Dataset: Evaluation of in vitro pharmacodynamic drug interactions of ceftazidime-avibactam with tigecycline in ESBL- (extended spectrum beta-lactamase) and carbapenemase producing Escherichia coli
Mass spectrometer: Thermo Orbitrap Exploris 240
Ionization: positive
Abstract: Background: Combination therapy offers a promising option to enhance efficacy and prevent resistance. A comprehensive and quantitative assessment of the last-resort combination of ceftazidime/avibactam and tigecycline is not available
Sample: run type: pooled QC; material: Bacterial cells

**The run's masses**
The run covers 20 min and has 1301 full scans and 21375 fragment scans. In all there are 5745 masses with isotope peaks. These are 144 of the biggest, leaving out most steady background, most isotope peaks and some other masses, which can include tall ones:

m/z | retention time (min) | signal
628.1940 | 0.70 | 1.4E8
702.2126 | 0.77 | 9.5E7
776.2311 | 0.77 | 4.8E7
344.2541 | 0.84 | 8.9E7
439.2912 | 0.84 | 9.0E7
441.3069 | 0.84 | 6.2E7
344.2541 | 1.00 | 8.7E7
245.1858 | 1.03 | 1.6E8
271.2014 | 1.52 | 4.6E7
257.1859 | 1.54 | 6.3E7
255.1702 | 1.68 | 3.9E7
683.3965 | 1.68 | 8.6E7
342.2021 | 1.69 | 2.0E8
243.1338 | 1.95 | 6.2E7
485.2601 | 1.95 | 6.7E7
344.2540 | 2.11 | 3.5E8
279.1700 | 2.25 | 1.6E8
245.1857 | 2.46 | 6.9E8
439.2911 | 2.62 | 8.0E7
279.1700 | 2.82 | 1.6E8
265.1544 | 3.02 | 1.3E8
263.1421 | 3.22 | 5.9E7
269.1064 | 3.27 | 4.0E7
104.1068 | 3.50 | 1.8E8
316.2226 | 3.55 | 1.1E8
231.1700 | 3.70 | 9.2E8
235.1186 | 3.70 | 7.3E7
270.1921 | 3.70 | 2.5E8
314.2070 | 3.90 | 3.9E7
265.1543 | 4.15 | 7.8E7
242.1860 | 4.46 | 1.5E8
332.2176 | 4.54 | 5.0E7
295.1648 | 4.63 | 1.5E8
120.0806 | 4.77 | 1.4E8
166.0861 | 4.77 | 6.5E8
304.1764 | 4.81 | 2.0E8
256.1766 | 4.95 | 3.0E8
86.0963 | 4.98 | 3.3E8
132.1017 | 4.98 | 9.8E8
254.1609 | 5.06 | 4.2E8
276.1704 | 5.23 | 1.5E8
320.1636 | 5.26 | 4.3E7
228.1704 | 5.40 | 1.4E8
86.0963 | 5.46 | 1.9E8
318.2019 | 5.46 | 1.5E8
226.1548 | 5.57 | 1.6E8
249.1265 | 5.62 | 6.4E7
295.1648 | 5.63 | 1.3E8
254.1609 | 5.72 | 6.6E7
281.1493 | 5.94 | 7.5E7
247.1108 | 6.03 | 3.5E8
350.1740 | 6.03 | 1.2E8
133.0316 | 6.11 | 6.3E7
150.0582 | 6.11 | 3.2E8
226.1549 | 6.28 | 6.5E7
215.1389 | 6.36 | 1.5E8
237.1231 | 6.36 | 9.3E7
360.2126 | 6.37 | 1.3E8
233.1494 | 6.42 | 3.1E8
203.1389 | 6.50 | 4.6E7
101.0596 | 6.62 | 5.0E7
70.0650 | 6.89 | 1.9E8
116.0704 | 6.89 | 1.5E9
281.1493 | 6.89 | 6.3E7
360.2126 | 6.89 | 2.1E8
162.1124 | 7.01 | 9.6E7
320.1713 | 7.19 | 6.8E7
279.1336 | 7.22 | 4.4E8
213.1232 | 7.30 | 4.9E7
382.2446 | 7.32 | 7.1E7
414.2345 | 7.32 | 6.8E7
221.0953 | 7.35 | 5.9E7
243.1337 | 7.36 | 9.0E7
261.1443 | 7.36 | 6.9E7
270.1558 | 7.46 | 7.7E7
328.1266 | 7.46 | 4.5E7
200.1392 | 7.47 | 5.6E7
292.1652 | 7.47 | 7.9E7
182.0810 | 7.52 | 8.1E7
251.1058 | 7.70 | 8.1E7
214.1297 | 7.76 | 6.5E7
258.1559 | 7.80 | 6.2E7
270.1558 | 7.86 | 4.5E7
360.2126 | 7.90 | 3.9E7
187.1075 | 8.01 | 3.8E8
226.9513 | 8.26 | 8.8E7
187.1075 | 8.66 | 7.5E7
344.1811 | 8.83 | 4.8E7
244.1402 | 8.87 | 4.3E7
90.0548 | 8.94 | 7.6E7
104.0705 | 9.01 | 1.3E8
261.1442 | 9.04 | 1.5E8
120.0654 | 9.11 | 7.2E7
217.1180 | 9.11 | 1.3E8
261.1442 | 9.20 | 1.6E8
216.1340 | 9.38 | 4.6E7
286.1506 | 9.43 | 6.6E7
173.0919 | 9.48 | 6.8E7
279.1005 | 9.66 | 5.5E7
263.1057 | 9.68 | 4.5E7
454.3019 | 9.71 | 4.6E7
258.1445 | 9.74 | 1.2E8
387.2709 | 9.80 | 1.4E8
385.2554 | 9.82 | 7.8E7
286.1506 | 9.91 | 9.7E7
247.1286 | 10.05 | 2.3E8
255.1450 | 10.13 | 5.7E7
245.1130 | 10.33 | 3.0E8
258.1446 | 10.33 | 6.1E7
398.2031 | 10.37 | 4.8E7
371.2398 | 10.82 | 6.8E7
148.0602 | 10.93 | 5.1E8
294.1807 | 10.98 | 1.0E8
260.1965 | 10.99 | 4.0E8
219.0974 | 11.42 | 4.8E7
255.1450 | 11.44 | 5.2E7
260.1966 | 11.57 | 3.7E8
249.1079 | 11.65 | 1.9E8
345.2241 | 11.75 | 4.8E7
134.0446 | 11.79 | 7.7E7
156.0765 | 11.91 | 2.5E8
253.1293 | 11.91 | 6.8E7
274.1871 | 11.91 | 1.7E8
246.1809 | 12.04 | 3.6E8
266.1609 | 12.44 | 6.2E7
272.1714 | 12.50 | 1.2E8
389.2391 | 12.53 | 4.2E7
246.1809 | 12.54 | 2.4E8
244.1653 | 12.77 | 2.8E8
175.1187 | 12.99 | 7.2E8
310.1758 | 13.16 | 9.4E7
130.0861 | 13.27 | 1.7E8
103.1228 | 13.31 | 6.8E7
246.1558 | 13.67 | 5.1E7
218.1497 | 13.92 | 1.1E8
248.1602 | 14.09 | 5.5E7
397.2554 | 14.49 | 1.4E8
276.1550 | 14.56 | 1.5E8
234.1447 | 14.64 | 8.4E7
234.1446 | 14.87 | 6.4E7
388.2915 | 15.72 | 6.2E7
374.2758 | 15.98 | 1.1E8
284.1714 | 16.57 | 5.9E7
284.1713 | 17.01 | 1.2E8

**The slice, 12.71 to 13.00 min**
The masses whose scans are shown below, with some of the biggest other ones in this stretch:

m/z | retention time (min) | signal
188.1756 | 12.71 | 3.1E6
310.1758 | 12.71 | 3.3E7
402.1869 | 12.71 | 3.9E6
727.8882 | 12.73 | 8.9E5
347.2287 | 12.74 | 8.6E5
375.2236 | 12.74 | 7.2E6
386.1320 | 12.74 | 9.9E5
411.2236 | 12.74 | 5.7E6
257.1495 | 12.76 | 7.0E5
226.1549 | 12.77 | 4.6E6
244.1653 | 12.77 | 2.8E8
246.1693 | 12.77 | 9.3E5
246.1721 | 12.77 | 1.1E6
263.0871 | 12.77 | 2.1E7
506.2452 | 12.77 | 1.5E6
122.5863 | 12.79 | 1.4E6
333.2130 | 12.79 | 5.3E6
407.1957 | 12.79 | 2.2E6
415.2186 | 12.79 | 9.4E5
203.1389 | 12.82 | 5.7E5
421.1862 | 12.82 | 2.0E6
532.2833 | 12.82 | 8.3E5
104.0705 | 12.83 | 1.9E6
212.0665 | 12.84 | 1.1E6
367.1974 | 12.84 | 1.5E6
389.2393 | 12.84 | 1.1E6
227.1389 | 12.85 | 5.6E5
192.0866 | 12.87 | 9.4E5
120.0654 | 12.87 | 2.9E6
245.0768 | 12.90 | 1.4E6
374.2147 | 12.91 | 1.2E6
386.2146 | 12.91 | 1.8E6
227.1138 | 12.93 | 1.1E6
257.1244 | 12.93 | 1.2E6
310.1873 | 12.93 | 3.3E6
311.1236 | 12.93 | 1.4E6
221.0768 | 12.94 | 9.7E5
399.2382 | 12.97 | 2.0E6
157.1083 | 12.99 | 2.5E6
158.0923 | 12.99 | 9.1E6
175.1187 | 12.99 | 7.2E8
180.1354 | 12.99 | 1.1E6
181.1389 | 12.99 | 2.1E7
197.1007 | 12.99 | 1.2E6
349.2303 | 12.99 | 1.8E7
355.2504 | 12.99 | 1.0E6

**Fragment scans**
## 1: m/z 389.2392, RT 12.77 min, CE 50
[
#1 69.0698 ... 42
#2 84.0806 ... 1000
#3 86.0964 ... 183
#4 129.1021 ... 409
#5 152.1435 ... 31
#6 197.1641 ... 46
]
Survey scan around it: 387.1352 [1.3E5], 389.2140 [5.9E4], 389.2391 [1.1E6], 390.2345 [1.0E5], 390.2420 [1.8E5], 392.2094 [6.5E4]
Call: Tentatively Lys-Ile-Glu, CCC(C)C(NC(=O)C(N)CCCCN)C(=O)NC(CCC(=O)O)C(=O)O or a related isomer (C17H32N4O6, [M+H]+). Class: Polypeptides.
Structure candidates for C17H32N4O6 [M+H]+, most likely first: Lys-Ile-Glu, CCC(C)C(NC(=O)C(N)CCCCN)C(=O)NC(CCC(=O)O)C(=O)O: 0.30 | Lys-Leu-Glu, CC(C)CC(NC(=O)C(N)CCCCN)C(=O)NC(CCC(=O)O)C(=O)O: 0.11 | other: 0.59
Assigned peaks: 69.0698 = C5H9+ | 84.0806 = C5H10N+ | 86.0964 = C5H12N+ | 129.1021 = C6H13N2O+ | 197.1641 = C11H21N2O+

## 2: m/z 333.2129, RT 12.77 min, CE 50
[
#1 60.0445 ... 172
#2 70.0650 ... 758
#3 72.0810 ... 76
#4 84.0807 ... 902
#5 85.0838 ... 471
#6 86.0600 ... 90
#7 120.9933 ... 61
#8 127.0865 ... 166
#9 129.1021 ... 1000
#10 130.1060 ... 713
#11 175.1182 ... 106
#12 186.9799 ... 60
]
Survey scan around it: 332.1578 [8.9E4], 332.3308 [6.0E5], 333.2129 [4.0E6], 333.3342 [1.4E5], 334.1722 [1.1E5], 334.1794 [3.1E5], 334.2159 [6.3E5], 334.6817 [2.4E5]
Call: Tentative composition C14H29N4O5+.
Assigned peaks: 60.0445 = C2H6NO+ | 70.0650 = C4H8N+ | 72.0810 = C4H10N+ | 84.0807 = C5H10N+ | 86.0600 = C4H8NO+ | 127.0865 = C6H11N2O+ | 129.1021 = C6H13N2O+ | 175.1182 = C6H15N4O2+

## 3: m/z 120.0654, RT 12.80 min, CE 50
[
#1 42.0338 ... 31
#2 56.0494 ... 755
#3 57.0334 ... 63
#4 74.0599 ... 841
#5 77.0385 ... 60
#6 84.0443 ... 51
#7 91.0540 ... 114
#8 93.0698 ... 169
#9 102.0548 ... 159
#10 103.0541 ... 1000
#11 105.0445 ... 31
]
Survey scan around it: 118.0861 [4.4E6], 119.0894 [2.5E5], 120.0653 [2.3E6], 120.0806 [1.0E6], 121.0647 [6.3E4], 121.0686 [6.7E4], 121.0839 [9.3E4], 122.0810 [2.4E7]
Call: Composition C4H10NO3+; not identified further. Class: Carboxylic acids and derivatives.
Assigned peaks: 56.0494 = C3H6N+ (loss of CH2O2 + H2O) | 57.0334 = C3H5O+ (loss of CH5NO2) | 74.0599 = C3H8NO+ (loss of CH2O2) | 84.0443 = C4H6NO+ (loss of 2 H2O) | 102.0548 = C4H8NO2+ (loss of H2O)

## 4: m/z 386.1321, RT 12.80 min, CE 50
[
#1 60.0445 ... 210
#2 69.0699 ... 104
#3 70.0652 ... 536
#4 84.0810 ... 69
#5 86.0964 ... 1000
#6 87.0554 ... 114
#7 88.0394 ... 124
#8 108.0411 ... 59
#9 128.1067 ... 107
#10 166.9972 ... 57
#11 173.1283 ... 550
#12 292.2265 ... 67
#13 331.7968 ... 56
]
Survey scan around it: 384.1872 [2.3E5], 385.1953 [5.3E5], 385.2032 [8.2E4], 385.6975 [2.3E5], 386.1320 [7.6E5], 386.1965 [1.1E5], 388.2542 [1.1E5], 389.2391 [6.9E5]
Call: C12H25N3O9P+; most likely C12H24N3O9P as [M+H]+. No structure assigned.
Structure candidates for C12H24N3O9P [M+H]+, most likely first: CC(C)CC(NC(=O)C(N)CO)C(=O)NC(COP(=O)(O)O)C(=O)O (in silico): 0.07 | CCC(C)C(NC(=O)C(N)CO)C(=O)NC(COP(=O)(O)O)C(=O)O (in silico): 0.04 | other: 0.89
Assigned peaks: 60.0445 = C2H6NO+ | 69.0699 = C5H9+ | 70.0652 = C4H8N+ | 84.0810 = C5H10N+ | 86.0964 = C5H12N+ | 87.0554 = C3H7N2O+ | 88.0394 = C3H6NO2+ | 128.1067 = C7H14NO+ | 173.1283 = C8H17N2O2+

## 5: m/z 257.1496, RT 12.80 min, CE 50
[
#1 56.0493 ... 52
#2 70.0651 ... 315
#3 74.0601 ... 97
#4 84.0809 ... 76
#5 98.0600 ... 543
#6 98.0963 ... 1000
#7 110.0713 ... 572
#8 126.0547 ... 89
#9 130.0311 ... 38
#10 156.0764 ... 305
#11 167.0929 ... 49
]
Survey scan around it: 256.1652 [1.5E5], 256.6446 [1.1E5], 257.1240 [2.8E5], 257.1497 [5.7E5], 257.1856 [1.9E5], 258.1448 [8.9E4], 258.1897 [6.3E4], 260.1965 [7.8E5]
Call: C12H21N2O4+; most likely C12H20N2O4 as [M+H]+. No structure assigned. Class: Carboxylic acids and derivatives.
Structure candidates for C12H20N2O4 [M+H]+, most likely first: CCC(C)C(NC(=O)CN1CCCC1=O)C(=O)O: 0.10 | CC(C)CC(NC(=O)C1CCCN1C=O)C(=O)O (in silico): 0.06 | CCC(C)C(NC(=O)C1CCCN1C=O)C(=O)O (in silico): 0.05 | CC(C)CC(NC(=O)CN1CCCC1=O)C(=O)O: 0.03 | other: 0.76
Assigned peaks: 56.0493 = C3H6N+ | 70.0651 = C4H8N+ | 74.0601 = C3H8NO+ | 84.0809 = C5H10N+ | 98.0600 = C5H8NO+ | 98.0963 = C6H12N+ | 126.0547 = C6H8NO2+

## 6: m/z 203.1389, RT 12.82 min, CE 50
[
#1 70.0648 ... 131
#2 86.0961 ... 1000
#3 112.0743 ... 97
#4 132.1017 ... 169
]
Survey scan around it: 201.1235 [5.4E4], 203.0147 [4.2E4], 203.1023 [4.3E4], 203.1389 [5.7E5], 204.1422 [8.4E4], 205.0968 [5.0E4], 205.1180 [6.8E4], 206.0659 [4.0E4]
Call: C9H19N2O3+; most likely C9H18N2O3 as [M+H]+. No structure assigned. Class: Carboxylic acids and derivatives.
Assigned peaks: 70.0648 = C4H8N+ | 86.0961 = C5H12N+ | 132.1017 = C6H14NO2+ (loss of C3H5NO)

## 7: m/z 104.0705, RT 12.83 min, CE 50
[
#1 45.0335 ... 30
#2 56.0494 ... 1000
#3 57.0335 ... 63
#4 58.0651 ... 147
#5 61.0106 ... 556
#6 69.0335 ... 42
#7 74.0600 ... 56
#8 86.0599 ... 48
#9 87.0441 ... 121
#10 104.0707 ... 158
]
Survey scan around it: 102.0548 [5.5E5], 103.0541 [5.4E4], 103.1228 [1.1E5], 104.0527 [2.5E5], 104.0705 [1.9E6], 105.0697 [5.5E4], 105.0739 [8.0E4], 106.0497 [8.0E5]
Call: C4H10NO2+; most likely C4H9NO2 as [M+H]+. No structure assigned.
Structure candidates for C4H9NO2 [M+H]+, most likely first: (3-aminooxetan-3-yl)methanol, NC1(CO)COC1: 0.11 | other: 0.89
Assigned peaks: 56.0494 = C3H6N+ (loss of CH4O2) | 57.0335 = C3H5O+ (loss of CH5NO) | 58.0651 = C3H8N+ (loss of CH2O2) | 69.0335 = C4H5O+ (loss of H2O + NH3) | 74.0600 = C3H8NO+ (loss of CH2O) | 86.0599 = C4H8NO+ (loss of H2O) | 87.0441 = C4H7O2+ (loss of NH3) | 104.0707 = C4H10NO2+ precursor

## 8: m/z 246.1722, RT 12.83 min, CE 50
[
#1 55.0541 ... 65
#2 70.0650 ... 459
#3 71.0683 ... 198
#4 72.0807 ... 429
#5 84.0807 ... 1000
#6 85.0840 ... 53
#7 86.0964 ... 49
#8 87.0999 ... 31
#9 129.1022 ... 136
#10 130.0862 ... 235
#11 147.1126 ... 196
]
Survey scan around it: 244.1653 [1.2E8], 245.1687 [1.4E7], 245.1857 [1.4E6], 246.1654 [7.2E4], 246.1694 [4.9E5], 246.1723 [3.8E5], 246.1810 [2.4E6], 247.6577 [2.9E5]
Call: Tentative composition C11H22N3O3+. The selected precursor is its M+2 isotope peak. The spectrum may be mixed.

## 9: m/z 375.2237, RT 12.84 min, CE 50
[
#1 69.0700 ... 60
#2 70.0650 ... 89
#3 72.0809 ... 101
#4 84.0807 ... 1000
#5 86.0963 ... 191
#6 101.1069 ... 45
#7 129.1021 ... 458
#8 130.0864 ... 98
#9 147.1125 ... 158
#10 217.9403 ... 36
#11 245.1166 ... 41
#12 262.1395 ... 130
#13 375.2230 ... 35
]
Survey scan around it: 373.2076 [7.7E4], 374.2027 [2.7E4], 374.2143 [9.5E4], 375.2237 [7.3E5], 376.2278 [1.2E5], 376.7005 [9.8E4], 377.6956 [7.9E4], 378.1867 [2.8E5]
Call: C16H31N4O6+; most likely C16H30N4O6 as [M+H]+. No structure assigned.
Structure candidates for C16H30N4O6 [M+H]+, most likely first: isoleucylaspartyllysine, CCC(C)C(N)C(=O)NC(CC(=O)O)C(=O)NC(CCCCN)C(=O)O: 0.24 | leucylaspartyllysine, CC(C)CC(N)C(=O)NC(CC(=O)O)C(=O)NC(CCCCN)C(=O)O: 0.07 | other: 0.69
Assigned peaks: 69.0700 = C5H9+ | 70.0650 = C4H8N+ | 72.0809 = C4H10N+ | 84.0807 = C5H10N+ | 86.0963 = C5H12N+ | 101.1069 = C5H13N2+ | 129.1021 = C6H13N2O+ | 130.0864 = C6H12NO2+ | 147.1125 = C6H15N2O2+ | 262.1395 = C10H20N3O5+ | 375.2230 = C16H31N4O6+ precursor

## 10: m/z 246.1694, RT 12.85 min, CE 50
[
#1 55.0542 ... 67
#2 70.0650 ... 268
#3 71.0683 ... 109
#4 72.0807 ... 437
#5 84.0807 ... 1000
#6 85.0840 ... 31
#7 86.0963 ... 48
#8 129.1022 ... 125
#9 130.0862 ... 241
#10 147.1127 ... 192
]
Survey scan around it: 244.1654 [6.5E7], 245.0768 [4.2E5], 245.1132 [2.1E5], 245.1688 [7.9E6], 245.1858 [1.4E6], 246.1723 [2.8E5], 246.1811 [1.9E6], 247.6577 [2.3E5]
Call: Tentative composition C12H24NO4+. The spectrum may be mixed.
Assigned peaks: 55.0542 = C4H7+ | 70.0650 = C4H8N+ | 72.0807 = C4H10N+ | 84.0807 = C5H10N+ | 86.0963 = C5H12N+ | 130.0862 = C6H12NO2+

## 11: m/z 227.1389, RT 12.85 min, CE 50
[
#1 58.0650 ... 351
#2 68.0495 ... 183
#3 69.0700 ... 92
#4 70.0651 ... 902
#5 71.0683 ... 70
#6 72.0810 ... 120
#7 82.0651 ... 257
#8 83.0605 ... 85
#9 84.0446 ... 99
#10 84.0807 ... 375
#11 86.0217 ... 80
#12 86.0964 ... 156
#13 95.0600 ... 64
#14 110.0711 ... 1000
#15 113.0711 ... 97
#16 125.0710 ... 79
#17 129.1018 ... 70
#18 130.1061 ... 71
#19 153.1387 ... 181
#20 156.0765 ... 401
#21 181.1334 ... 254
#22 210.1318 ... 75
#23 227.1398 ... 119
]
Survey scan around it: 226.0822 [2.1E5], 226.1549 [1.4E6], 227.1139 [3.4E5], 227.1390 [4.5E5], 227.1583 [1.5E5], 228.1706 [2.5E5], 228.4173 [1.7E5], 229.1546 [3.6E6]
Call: C11H19N2O3+; most likely C11H18N2O3 as [M+H]+. No structure assigned. The spectrum may be mixed.
Assigned peaks: 58.0650 = C3H8N+ | 68.0495 = C4H6N+ | 69.0700 = C5H9+ | 70.0651 = C4H8N+ | 72.0810 = C4H10N+ | 82.0651 = C5H8N+ | 83.0605 = C4H7N2+ | 84.0446 = C4H6NO+ | 84.0807 = C5H10N+ | 86.0964 = C5H12N+ | 95.0600 = C5H7N2+ | 113.0711 = C5H9N2O+ | 125.0710 = C6H9N2O+ | 129.1018 = C6H13N2O+ (loss of C5H6O2) | 153.1387 = C9H17N2+ (loss of C2H2O3) | 181.1334 = C10H17N2O+ (loss of CH2O2) | 227.1398 = C11H19N2O3+ precursor

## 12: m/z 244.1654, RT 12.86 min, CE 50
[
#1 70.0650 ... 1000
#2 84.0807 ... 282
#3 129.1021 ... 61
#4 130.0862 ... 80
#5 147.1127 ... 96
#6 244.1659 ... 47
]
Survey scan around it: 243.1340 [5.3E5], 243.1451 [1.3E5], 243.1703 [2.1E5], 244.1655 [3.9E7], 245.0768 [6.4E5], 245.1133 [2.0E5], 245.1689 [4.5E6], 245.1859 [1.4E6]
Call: Tentatively Lysylproline, NCCCCC(N)C(=O)N1CCCC1C(=O)O or a related isomer (C11H21N3O3, [M+H]+). Class: Carboxylic acids and derivatives.
Structure candidates for C11H21N3O3 [M+H]+, most likely first: Lysylproline, NCCCCC(N)C(=O)N1CCCC1C(=O)O: 0.17 | prolyllysine, NCCCCC(NC(=O)C1CCCN1)C(=O)O: 0.14 | other: 0.69
Assigned peaks: 70.0650 = C4H8N+ | 84.0807 = C5H10N+ | 129.1021 = C6H13N2O+ | 130.0862 = C6H12NO2+ | 147.1127 = C6H15N2O2+ (loss of C5H7NO) | 244.1659 = C11H22N3O3+ precursor

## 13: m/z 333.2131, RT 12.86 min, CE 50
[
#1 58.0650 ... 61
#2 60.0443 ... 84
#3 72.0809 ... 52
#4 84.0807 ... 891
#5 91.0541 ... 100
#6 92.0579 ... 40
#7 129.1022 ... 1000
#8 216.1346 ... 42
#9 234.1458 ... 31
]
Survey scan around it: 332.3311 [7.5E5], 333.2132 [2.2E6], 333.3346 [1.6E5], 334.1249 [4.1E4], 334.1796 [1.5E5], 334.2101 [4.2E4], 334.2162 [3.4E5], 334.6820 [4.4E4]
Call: Tentatively Ser-Lys-Val, CC(C)C(NC(=O)C(CCCCN)NC(=O)C(N)CO)C(=O)O or a related isomer (C14H28N4O5, [M+H]+). Class: Polypeptides.
Assigned peaks: 58.0650 = C3H8N+ | 60.0443 = C2H6NO+ | 72.0809 = C4H10N+ | 84.0807 = C5H10N+ | 91.0541 = C7H7+ | 129.1022 = C6H13N2O+ | 216.1346 = C9H18N3O3+

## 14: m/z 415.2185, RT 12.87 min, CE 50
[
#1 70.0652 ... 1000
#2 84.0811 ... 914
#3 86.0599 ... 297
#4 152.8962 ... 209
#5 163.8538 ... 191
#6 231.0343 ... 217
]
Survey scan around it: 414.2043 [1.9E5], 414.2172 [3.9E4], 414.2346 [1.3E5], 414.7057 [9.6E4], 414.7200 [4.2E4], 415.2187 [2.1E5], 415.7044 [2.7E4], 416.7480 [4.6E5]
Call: Fragments with one fitting formula: 86.0599 C4H8NO+, 84.0811 C5H10N+, 70.0652 C4H8N+. Possible markers: 84.0811 (lysine or pipecolate immonium), 70.0652 (proline immonium). Candidate ion formulas, none certain: C18H31N4O7+, score 0.12.

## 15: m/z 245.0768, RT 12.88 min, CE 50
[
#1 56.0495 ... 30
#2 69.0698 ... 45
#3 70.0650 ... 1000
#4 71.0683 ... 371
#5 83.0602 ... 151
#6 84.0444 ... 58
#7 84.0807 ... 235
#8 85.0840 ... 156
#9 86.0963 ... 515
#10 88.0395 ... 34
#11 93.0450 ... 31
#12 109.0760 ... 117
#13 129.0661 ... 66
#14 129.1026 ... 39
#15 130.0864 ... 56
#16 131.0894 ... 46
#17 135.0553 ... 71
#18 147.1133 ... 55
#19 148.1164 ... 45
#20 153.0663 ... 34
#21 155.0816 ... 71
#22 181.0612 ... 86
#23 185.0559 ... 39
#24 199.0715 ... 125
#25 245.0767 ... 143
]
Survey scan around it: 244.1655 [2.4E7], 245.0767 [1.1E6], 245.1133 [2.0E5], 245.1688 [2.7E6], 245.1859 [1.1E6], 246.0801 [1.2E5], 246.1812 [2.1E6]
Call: C9H13N2O6+; most likely C9H12N2O6 as [M+H]+. No structure assigned. Class: Carboxylic acids and derivatives. The spectrum may be mixed.
Assigned peaks: 69.0698 = C5H9+ | 70.0650 = C4H8N+ | 83.0602 = C4H7N2+ | 84.0444 = C4H6NO+ | 84.0807 = C5H10N+ | 109.0760 = C6H9N2+ | 129.0661 = C5H9N2O2+ | 130.0864 = C6H12NO2+ | 135.0553 = C7H7N2O+ | 155.0816 = C7H11N2O2+ (loss of C2H2O4) | 181.0612 = C8H9N2O3+ (loss of CH2O2 + H2O) | 199.0715 = C8H11N2O4+ (loss of CH2O2) | 245.0767 = C9H13N2O6+ precursor

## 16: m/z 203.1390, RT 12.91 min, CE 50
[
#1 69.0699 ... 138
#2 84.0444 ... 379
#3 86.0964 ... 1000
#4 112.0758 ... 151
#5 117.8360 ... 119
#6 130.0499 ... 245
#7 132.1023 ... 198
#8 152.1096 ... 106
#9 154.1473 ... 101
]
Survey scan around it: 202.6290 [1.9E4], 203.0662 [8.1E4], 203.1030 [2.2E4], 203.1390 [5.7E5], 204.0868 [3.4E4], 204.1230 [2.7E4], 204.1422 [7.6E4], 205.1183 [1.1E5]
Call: C9H19N2O3+; most likely C9H18N2O3 as [M+H]+. No structure assigned. Class: Carboxylic acids and derivatives.
Assigned peaks: 69.0699 = C5H9+ | 84.0444 = C4H6NO+ | 86.0964 = C5H12N+ | 112.0758 = C6H10NO+ (loss of C3H9NO2) | 130.0499 = C5H8NO3+ (loss of C4H11N) | 132.1023 = C6H14NO2+ (loss of C3H5NO)

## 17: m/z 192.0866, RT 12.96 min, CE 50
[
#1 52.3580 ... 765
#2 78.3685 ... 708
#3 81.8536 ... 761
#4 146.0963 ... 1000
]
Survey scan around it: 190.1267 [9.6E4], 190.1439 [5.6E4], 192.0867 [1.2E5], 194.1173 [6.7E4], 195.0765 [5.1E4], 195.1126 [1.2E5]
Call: Composition C7H14NO5+; not identified further. A better scan would help confirm this. Some main peaks are unassigned, so the spectrum may be mixed.

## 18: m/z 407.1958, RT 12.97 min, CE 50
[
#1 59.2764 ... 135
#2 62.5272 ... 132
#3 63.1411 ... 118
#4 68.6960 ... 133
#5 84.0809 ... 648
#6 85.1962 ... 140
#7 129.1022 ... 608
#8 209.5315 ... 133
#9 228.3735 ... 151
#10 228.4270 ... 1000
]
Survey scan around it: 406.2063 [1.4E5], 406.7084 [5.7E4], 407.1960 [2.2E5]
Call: Composition C16H31N4O6S+; not identified further. Some main peaks are unassigned, so the spectrum may be mixed.

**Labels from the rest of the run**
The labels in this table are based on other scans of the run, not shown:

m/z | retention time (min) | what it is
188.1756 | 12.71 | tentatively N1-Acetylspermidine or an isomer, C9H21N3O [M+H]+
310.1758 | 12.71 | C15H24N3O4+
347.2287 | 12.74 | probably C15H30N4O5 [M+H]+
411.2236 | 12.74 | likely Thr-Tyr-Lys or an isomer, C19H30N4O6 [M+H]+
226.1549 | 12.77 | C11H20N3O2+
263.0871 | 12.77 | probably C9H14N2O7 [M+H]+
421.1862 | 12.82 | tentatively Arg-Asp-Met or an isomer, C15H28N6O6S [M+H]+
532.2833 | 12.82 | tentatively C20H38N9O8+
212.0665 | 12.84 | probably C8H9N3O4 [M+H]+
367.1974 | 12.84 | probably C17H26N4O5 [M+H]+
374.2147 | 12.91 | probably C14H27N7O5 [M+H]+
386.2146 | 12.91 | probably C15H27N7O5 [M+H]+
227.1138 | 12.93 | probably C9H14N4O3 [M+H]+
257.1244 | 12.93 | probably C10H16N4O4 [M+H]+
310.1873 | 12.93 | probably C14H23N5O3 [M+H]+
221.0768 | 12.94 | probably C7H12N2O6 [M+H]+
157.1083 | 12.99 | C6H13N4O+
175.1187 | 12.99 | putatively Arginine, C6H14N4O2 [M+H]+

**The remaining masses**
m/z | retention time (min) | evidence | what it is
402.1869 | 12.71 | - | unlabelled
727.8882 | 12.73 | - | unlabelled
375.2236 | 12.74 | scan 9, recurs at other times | probably C16H30N4O6 [M+H]+ (perhaps background, or a peak's tail)
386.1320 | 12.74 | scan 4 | probably C12H24N3O9P [M+H]+
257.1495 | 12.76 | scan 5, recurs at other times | probably C12H20N2O4 [M+H]+ (perhaps background, or a peak's tail)
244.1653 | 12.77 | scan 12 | tentatively Lysylproline or an isomer, C11H21N3O3 [M+H]+
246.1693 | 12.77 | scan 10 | tentatively C12H24NO4+ (the spectrum may be mixed)
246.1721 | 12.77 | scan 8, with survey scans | probably an isotope peak of 244.1653
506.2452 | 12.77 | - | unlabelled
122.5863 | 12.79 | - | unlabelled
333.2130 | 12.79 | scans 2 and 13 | tentatively Ser-Lys-Val or an isomer, C14H28N4O5 [M+H]+
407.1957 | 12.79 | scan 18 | probably C16H31N4O6S+ (the spectrum may be mixed)
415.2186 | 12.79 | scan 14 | unlabelled
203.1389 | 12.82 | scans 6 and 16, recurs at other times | probably C9H18N2O3 [M+H]+ (perhaps background, or a peak's tail)
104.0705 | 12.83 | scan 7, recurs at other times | probably C4H9NO2 [M+H]+ (perhaps background, or a peak's tail)
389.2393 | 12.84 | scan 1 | tentatively Lys-Ile-Glu or an isomer, C17H32N4O6 [M+H]+
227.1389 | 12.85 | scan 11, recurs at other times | probably C11H18N2O3 [M+H]+ (the spectrum may be mixed) (perhaps background, or a peak's tail)
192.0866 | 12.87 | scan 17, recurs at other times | probably C7H14NO5+ (the spectrum may be mixed) (perhaps background, or a peak's tail)
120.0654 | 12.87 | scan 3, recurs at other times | C4H10NO3+ (perhaps background, or a peak's tail)
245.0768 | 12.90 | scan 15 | probably C9H12N2O6 [M+H]+ (the spectrum may be mixed)
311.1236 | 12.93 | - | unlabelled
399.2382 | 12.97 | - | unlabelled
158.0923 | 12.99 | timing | probably [M+H-NH3]+ of the molecule that gives 175.1187 (putatively Arginine)
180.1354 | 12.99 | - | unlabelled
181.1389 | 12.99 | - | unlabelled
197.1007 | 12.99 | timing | probably [M+Na]+ of the molecule that gives 175.1187 (putatively Arginine)
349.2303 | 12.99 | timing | probably [2M+H]+ of the molecule that gives 175.1187 (putatively Arginine)
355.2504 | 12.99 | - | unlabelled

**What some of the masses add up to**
- At 12.99 min, 4 masses probably come from one molecule, putatively Arginine (C6H14N4O2): 175.1187 [M+H]+, 197.1007 [M+Na]+, 349.2303 [2M+H]+ and 158.0923 [M+H-NH3]+.